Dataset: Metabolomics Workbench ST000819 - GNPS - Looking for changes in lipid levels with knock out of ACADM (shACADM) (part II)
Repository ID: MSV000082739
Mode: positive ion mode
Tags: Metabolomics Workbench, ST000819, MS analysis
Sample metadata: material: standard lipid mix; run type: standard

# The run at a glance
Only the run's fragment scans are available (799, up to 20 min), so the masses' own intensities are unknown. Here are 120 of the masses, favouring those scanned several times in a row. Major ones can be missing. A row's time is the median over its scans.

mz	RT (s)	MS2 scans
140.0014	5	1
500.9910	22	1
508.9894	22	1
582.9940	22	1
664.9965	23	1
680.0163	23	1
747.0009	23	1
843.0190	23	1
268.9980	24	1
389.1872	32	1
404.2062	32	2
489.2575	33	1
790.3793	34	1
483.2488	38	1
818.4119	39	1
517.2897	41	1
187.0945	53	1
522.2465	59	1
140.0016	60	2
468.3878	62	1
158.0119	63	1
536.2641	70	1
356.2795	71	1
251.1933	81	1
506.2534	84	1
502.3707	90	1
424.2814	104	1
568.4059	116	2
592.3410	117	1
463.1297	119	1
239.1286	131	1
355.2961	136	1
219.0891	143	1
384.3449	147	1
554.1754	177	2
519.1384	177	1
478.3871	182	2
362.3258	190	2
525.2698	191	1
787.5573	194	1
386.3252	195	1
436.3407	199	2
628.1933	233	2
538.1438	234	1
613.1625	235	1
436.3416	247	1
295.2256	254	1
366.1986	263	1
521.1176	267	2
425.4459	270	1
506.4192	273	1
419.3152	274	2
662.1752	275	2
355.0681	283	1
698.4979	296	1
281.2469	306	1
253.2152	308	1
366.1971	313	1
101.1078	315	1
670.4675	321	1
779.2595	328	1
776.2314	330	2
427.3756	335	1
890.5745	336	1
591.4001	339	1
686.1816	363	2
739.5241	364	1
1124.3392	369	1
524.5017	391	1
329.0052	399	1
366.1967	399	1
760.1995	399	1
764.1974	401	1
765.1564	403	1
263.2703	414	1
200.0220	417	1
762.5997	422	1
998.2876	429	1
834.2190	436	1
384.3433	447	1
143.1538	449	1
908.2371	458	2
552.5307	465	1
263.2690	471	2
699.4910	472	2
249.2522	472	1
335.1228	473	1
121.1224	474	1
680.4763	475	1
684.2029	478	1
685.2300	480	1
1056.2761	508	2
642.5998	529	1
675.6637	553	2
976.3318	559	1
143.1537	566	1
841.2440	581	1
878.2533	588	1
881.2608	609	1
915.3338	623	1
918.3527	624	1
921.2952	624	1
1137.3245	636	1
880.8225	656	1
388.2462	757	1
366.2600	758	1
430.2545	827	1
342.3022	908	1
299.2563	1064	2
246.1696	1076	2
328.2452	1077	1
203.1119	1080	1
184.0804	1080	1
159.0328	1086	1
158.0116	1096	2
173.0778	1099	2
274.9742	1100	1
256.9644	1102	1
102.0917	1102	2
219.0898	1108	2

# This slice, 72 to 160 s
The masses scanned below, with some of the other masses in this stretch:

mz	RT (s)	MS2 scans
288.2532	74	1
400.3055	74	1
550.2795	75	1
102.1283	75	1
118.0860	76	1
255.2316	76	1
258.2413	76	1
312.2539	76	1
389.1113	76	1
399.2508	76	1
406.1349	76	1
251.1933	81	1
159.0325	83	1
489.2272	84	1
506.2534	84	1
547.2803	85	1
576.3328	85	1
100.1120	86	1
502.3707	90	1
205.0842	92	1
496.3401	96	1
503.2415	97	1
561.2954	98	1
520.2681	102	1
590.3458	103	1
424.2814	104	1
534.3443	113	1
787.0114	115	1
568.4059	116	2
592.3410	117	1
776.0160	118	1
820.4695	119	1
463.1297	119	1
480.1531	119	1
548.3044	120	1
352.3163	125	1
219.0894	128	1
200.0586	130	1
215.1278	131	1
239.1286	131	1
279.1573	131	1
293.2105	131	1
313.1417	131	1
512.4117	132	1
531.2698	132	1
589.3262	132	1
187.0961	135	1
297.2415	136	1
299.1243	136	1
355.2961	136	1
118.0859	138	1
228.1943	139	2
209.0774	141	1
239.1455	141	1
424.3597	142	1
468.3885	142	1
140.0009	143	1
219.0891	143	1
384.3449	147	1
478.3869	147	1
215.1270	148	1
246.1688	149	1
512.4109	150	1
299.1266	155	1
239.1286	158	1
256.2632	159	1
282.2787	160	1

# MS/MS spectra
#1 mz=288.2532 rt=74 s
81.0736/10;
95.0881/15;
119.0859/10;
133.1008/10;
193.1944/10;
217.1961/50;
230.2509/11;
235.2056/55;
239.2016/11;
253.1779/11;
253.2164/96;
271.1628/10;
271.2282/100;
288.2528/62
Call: Ion C16H34NO3+, likely [M+NH4]+ of C16H30O3; structure open.
Fragment ions:
  119.0859: C9H11+
  133.1008: C10H13+
  193.1944: C14H25+
  217.1961: C16H25+
  235.2056: C16H27O+
  239.2016: C15H27O2+
  253.2164: C16H29O2+
  271.2282: C16H31O3+
  288.2528: precursor

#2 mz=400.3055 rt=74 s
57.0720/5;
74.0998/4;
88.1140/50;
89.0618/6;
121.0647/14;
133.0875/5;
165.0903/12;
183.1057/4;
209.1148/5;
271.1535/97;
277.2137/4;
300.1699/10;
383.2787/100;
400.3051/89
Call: [M+NH4]+ of C22H38O5; best candidate, uncertain: Triton X-45(n=4), CC(C)(C)CC(C)(C)c1ccc(OCCOCCOCCOCCO)cc1.
Ranked candidates for C22H38O5 [M+NH4]+:
  Triton X-45(n=4), CC(C)(C)CC(C)(C)c1ccc(OCCOCCOCCOCCO)cc1 0.67
  CCCCCC(C)(C)c1ccc(OCCOCCOCCOCCO)cc1 0.03
  not listed 0.30
Fragment ions:
  121.0647: C8H9O+
  165.0903: C10H13O2+
  271.1535: C14H23O5+
  383.2787: C22H39O5+
  400.3051: precursor

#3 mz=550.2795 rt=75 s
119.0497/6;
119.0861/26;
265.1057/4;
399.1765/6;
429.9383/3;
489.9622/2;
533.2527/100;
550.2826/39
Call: Ion formula probably C32H40NO7+.
Fragment ions:
  119.0497: C8H7O+
  119.0861: C9H11+
  399.1765: C23H27O6+
  533.2527: C32H37O7+
  550.2826: precursor

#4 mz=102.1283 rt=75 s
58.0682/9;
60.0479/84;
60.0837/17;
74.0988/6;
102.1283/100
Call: Ion formula probably C6H16N+.

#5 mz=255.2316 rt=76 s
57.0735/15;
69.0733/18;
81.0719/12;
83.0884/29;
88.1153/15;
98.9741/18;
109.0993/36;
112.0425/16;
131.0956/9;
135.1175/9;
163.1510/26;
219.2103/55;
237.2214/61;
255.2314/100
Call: Ion C16H31O2+, likely [M+H]+ of C16H30O2; structure open.

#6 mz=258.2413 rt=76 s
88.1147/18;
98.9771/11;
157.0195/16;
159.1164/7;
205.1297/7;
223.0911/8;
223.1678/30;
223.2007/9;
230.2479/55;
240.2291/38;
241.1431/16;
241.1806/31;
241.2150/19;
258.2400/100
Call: Ion C15H32NO2+, likely [M+H]+ of C15H31NO2; structure open.

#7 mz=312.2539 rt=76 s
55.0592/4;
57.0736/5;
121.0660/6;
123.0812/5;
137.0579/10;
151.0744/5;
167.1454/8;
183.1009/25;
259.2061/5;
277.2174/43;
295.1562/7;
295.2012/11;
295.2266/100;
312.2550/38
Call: Ion formula C18H34NO3+; adduct and structure open.
Ranked candidates for C18H30O3 [M+NH4]+:
  6-(5-octylfuran-2-yl)hexanoic acid, CCCCCCCCc1ccc(CCCCCC(=O)O)o1 0.18
  8-(5-hexylfuran-2-yl)octanoic acid, CCCCCCc1ccc(CCCCCCCC(=O)O)o1 0.03
  not listed 0.79
Fragment ions:
  123.0812: C8H11O+
  151.0744: C9H11O2+
  183.1009: C10H15O3+
  259.2061: C18H27O+
  277.2174: C18H29O2+
  295.2266: C18H31O3+
  312.2550: precursor

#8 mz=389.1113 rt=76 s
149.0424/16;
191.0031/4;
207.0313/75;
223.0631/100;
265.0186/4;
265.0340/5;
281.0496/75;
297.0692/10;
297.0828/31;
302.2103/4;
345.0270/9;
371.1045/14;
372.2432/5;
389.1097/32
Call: Likely siloxane background ion.

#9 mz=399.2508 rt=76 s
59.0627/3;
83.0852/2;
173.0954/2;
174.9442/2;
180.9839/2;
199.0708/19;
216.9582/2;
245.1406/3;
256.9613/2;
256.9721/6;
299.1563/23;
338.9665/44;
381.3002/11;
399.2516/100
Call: Ion formula probably C18H40O7P+. This scan alone may not settle the call.

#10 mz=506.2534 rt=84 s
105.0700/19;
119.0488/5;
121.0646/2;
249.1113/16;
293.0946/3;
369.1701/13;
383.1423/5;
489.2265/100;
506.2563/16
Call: Ion formula probably C30H36NO6+.
Fragment ions:
  105.0700: C8H9+
  119.0488: C8H7O+
  249.1113: C14H17O4+
  369.1701: C22H25O5+
  489.2265: C30H33O6+
  506.2563: precursor

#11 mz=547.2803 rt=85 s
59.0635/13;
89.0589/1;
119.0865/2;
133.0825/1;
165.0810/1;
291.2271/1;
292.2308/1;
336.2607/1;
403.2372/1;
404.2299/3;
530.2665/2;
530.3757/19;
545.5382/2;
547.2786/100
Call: Low-mass fragments fit 119.0865 C9H11+, 89.0589 C4H9O2+.

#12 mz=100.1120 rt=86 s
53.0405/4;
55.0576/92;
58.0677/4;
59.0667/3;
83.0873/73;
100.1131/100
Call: Ion formula C6H14N+; adduct and structure open.

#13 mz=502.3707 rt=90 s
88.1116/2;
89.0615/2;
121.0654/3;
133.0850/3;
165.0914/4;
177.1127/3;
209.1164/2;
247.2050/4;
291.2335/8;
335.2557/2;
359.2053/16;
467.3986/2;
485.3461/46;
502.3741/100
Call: Ion C27H52NO7+, likely [M+NH4]+ of C27H48O7; structure open.
Ranked candidates for C27H48O7 [M+NH4]+:
  CCCCCCC(C)(C)c1ccc(OCCOCCOCCOCCOCCOCCO)cc1 0.13
  CCCCCCCCCc1ccc(OCCOCCOCCOCCOCCOCCO)cc1 0.12
  not listed 0.75
Fragment ions:
  121.0654: C8H9O+
  165.0914: C10H13O2+
  209.1164: C12H17O3+
  247.2050: C17H27O+
  359.2053: C18H31O7+
  485.3461: C27H49O7+
  502.3741: precursor

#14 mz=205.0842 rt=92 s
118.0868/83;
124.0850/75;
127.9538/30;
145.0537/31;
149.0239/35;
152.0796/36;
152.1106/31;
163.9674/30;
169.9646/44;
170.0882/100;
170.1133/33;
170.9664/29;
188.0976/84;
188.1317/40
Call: Low-mass fragments fit 118.0868 C5H12NO2+.

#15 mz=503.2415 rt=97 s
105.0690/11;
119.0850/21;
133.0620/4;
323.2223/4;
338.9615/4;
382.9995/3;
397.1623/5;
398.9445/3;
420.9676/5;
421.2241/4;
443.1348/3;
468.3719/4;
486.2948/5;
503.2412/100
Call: Ranked ion formulas (unconfirmed): C27H36KN4O3+ 0.64. Top candidate: [M+K]+ of C27H36N4O3. If C27H36KN4O3+: fragments: 397.1623 C19H26KN4O3+, 119.0850 C9H11+, 105.0690 C8H9+.

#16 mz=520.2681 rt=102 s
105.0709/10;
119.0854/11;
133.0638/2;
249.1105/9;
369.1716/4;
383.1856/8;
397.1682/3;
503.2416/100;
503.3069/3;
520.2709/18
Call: Ion formula probably C31H38NO6+.
Fragment ions:
  105.0709: C8H9+
  119.0854: C9H11+
  249.1105: C14H17O4+
  383.1856: C23H27O5+
  503.2416: C31H35O6+
  520.2709: precursor

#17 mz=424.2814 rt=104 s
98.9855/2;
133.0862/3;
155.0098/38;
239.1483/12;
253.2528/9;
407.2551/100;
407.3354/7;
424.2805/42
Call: Precursor loses NH3 to 407.2551. Ranked ion formulas (unconfirmed): C20H43NO6P+ 0.69. If C20H43NO6P+: assigned product ions: 407.2551 C20H40O6P+, 253.2528 C17H33O+, 155.0098 C3H8O5P+.

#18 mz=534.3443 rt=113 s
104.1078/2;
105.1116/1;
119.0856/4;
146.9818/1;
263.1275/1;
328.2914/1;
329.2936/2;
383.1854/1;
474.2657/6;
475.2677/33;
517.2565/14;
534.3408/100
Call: Low-mass fragments fit 119.0856 C9H11+, 104.1078 C5H14NO+.

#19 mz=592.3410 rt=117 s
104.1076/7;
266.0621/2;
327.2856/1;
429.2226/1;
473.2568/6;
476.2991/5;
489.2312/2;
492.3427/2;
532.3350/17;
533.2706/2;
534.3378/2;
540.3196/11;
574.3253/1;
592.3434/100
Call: Precursor loses C3H9N to 533.2706. Low-mass fragments fit 104.1076 C5H14NO+. Possible markers: 104.1076 (choline).

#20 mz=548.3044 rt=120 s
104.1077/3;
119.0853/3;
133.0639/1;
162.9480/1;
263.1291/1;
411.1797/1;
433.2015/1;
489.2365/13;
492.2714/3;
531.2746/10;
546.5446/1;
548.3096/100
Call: Low-mass fragments fit 119.0853 C9H11+, 104.1077 C5H14NO+. Possible markers: 104.1077 (choline).

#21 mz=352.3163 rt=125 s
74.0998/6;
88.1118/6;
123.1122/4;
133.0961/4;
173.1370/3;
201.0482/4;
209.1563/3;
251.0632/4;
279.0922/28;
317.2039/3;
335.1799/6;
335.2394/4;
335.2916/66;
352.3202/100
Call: Precursor loses NH3 to 335.2916. Low-mass fragments fit 133.0961 C5H13N2O2+, 88.1118 C5H14N+.

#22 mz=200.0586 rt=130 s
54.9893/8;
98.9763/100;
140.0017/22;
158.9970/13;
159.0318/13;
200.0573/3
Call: Likely calcium adduct ion: CaC7H14NO3+.

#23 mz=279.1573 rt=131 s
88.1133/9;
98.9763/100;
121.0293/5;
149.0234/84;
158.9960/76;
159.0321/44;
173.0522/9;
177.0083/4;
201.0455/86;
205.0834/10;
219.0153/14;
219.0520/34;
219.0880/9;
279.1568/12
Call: Likely calcium adduct ion: CaC10H27N2O4+.

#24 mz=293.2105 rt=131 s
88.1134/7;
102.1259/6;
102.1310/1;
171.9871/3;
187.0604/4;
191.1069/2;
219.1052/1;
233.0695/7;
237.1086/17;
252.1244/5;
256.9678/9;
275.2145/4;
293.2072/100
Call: Ion formula probably C16H30NaO3+. Another ion of the same compound would help confirm this.

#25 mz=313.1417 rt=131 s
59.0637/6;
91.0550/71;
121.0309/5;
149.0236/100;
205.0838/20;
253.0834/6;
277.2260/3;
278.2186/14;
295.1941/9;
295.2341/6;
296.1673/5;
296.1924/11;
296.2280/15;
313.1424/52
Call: [M+H]+ of C19H20O4; probably Benzyl butyl phthalate, CCCCOC(=O)c1ccccc1C(=O)OCc1ccccc1 or a near isomer. This scan alone may not settle the call.
Fragment ions:
  91.0550: C7H7+
  149.0236: C8H5O3+
  313.1424: precursor

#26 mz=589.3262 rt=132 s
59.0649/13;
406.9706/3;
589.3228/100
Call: Ion formula probably C35H45N2O6+. Another ion of the same compound would help confirm this.

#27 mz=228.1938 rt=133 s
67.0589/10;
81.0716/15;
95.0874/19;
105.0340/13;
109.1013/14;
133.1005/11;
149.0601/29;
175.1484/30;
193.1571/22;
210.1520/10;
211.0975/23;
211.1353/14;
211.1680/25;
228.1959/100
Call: Ion formula C13H26NO2+; adduct and structure open. This scan alone may not settle the call.

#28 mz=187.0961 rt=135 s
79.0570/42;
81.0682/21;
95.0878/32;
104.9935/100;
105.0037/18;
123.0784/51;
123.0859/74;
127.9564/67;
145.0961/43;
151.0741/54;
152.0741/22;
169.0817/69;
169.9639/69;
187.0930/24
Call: Ion formula C9H15O4+; adduct and structure open. This scan alone may not settle the call.

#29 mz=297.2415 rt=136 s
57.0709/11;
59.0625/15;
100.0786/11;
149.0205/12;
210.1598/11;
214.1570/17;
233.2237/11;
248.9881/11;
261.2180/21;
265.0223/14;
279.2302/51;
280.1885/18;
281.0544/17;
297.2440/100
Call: Ion formula C18H33O3+; adduct and structure open.

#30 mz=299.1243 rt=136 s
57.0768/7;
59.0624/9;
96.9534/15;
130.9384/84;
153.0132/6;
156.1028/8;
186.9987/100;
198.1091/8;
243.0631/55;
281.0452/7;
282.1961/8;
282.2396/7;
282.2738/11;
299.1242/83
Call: Ion C12H28O2PS2+, likely [M+H]+ of C12H27O2PS2; structure open. This scan alone may not settle the call.
Ranked candidates for C12H27O2PS2 [M+H]+:
  1-bis(butylsulfanyl)phosphoryloxybutane, CCCCOP(=O)(SCCCC)SCCCC 0.14
  CC(C)COP(=O)(SCC(C)C)SCC(C)C 0.10
  2-bis(butan-2-ylsulfanyl)phosphoryloxybutane, CCC(C)OP(=O)(SC(C)CC)SC(C)CC 0.03
  not listed 0.73
Fragment ions:
  130.9384: H4O2PS2+
  153.0132: C4H10O2PS+
  243.0631: C8H20O2PS2+
  299.1242: precursor

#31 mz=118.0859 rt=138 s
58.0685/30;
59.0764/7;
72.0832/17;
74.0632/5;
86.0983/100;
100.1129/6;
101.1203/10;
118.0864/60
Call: Ion formula probably C5H12NO2+. This spectrum alone may not be enough to confirm it.

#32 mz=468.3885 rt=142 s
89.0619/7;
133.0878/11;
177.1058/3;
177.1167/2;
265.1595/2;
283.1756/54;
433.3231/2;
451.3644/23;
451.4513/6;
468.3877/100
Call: Ion formula C24H54NO7+; adduct and structure open.
Fragment ions:
  283.1756: C12H27O7+
  451.3644: C24H51O7+
  468.3877: precursor

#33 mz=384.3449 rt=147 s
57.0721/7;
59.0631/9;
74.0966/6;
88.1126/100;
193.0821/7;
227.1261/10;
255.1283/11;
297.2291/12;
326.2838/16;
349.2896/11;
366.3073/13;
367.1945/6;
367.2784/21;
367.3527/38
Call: Low-mass fragments fit 88.1126 C5H14N+, 74.0966 C4H12N+.

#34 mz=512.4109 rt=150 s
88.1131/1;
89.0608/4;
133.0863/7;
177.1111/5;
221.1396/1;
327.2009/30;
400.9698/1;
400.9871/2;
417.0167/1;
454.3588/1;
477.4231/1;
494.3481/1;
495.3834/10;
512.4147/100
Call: Precursor loses NH3 to 495.3834. Low-mass fragments fit 133.0863 C6H13O3+, 89.0608 C4H9O2+. Possible markers: 133.0863 (polyethylene glycol unit).

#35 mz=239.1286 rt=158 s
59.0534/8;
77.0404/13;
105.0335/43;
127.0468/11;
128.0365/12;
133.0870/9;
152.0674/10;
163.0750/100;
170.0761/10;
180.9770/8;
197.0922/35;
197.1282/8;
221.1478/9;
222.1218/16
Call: Ion formula probably C13H19O4+.
Ranked candidates for C13H18O4 [M+H]+:
  1-(2-hydroxypropoxy)propan-2-yl benzoate, CC(O)COCC(C)OC(=O)c1ccccc1 0.09
  1-(1-hydroxypropan-2-yloxy)propan-2-yl benzoate, CC(CO)OCC(C)OC(=O)c1ccccc1 0.06
  not listed 0.85
Fragment ions:
  105.0335: C7H5O+
  133.0870: C6H13O3+
  163.0750: C10H11O2+

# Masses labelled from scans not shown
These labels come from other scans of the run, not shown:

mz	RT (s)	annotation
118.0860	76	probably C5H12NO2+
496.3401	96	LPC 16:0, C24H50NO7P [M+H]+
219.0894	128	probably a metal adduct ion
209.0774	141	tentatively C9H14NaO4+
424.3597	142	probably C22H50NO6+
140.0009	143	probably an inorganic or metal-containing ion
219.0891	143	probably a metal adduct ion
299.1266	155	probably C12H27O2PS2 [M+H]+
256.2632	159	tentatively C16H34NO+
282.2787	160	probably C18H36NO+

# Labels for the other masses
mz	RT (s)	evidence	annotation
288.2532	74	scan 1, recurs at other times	probably C16H30O3 [M+NH4]+ (perhaps background, or a peak's tail)
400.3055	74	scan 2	tentatively Triton X-45(n=4), C22H38O5 [M+NH4]+, usually a lab contaminant
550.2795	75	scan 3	tentatively C32H40NO7+
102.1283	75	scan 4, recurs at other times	tentatively C6H16N+ (perhaps background, or a peak's tail)
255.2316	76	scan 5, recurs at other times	probably C16H30O2 [M+H]+ (perhaps background, or a peak's tail)
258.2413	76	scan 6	probably C15H31NO2 [M+H]+
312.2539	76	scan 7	C18H34NO3+
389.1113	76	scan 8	probably a siloxane background ion
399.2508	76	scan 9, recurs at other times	tentatively C18H40O7P+ (perhaps background, or a peak's tail)
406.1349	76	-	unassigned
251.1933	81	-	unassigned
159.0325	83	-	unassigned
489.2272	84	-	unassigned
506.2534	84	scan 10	tentatively C30H36NO6+
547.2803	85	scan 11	unassigned
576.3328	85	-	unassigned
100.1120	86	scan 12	probably C6H14N+
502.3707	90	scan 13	probably C27H48O7 [M+NH4]+
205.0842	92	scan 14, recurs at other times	unassigned (perhaps background, or a peak's tail)
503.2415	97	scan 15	unassigned
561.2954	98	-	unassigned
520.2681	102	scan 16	tentatively C31H38NO6+
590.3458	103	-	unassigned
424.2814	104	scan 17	unassigned
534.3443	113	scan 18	unassigned
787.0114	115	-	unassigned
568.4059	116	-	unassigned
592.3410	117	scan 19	unassigned
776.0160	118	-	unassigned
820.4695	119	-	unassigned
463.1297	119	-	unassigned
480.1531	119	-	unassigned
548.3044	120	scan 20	unassigned
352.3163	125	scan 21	unassigned
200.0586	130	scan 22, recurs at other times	probably a calcium adduct ion (perhaps background, or a peak's tail)
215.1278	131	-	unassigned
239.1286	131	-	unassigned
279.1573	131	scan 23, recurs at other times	probably a calcium adduct ion (perhaps background, or a peak's tail)
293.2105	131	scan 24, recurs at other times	tentatively C16H30NaO3+ (perhaps background, or a peak's tail)
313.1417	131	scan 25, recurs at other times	likely Benzyl butyl phthalate or an isomer, C19H20O4 [M+H]+, usually a lab contaminant (perhaps background, or a peak's tail)
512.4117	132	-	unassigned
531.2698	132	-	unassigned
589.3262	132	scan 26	tentatively C35H45N2O6+
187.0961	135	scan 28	probably C9H15O4+
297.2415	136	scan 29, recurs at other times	probably C18H33O3+ (perhaps background, or a peak's tail)
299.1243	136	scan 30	probably C12H27O2PS2 [M+H]+
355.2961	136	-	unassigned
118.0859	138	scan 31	tentatively C5H12NO2+
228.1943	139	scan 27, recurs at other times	probably C13H26NO2+ (perhaps background, or a peak's tail)
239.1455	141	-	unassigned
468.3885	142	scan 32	C24H54NO7+
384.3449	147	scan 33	unassigned
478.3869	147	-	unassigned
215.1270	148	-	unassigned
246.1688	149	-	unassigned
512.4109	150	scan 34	unassigned
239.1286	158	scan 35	tentatively C13H19O4+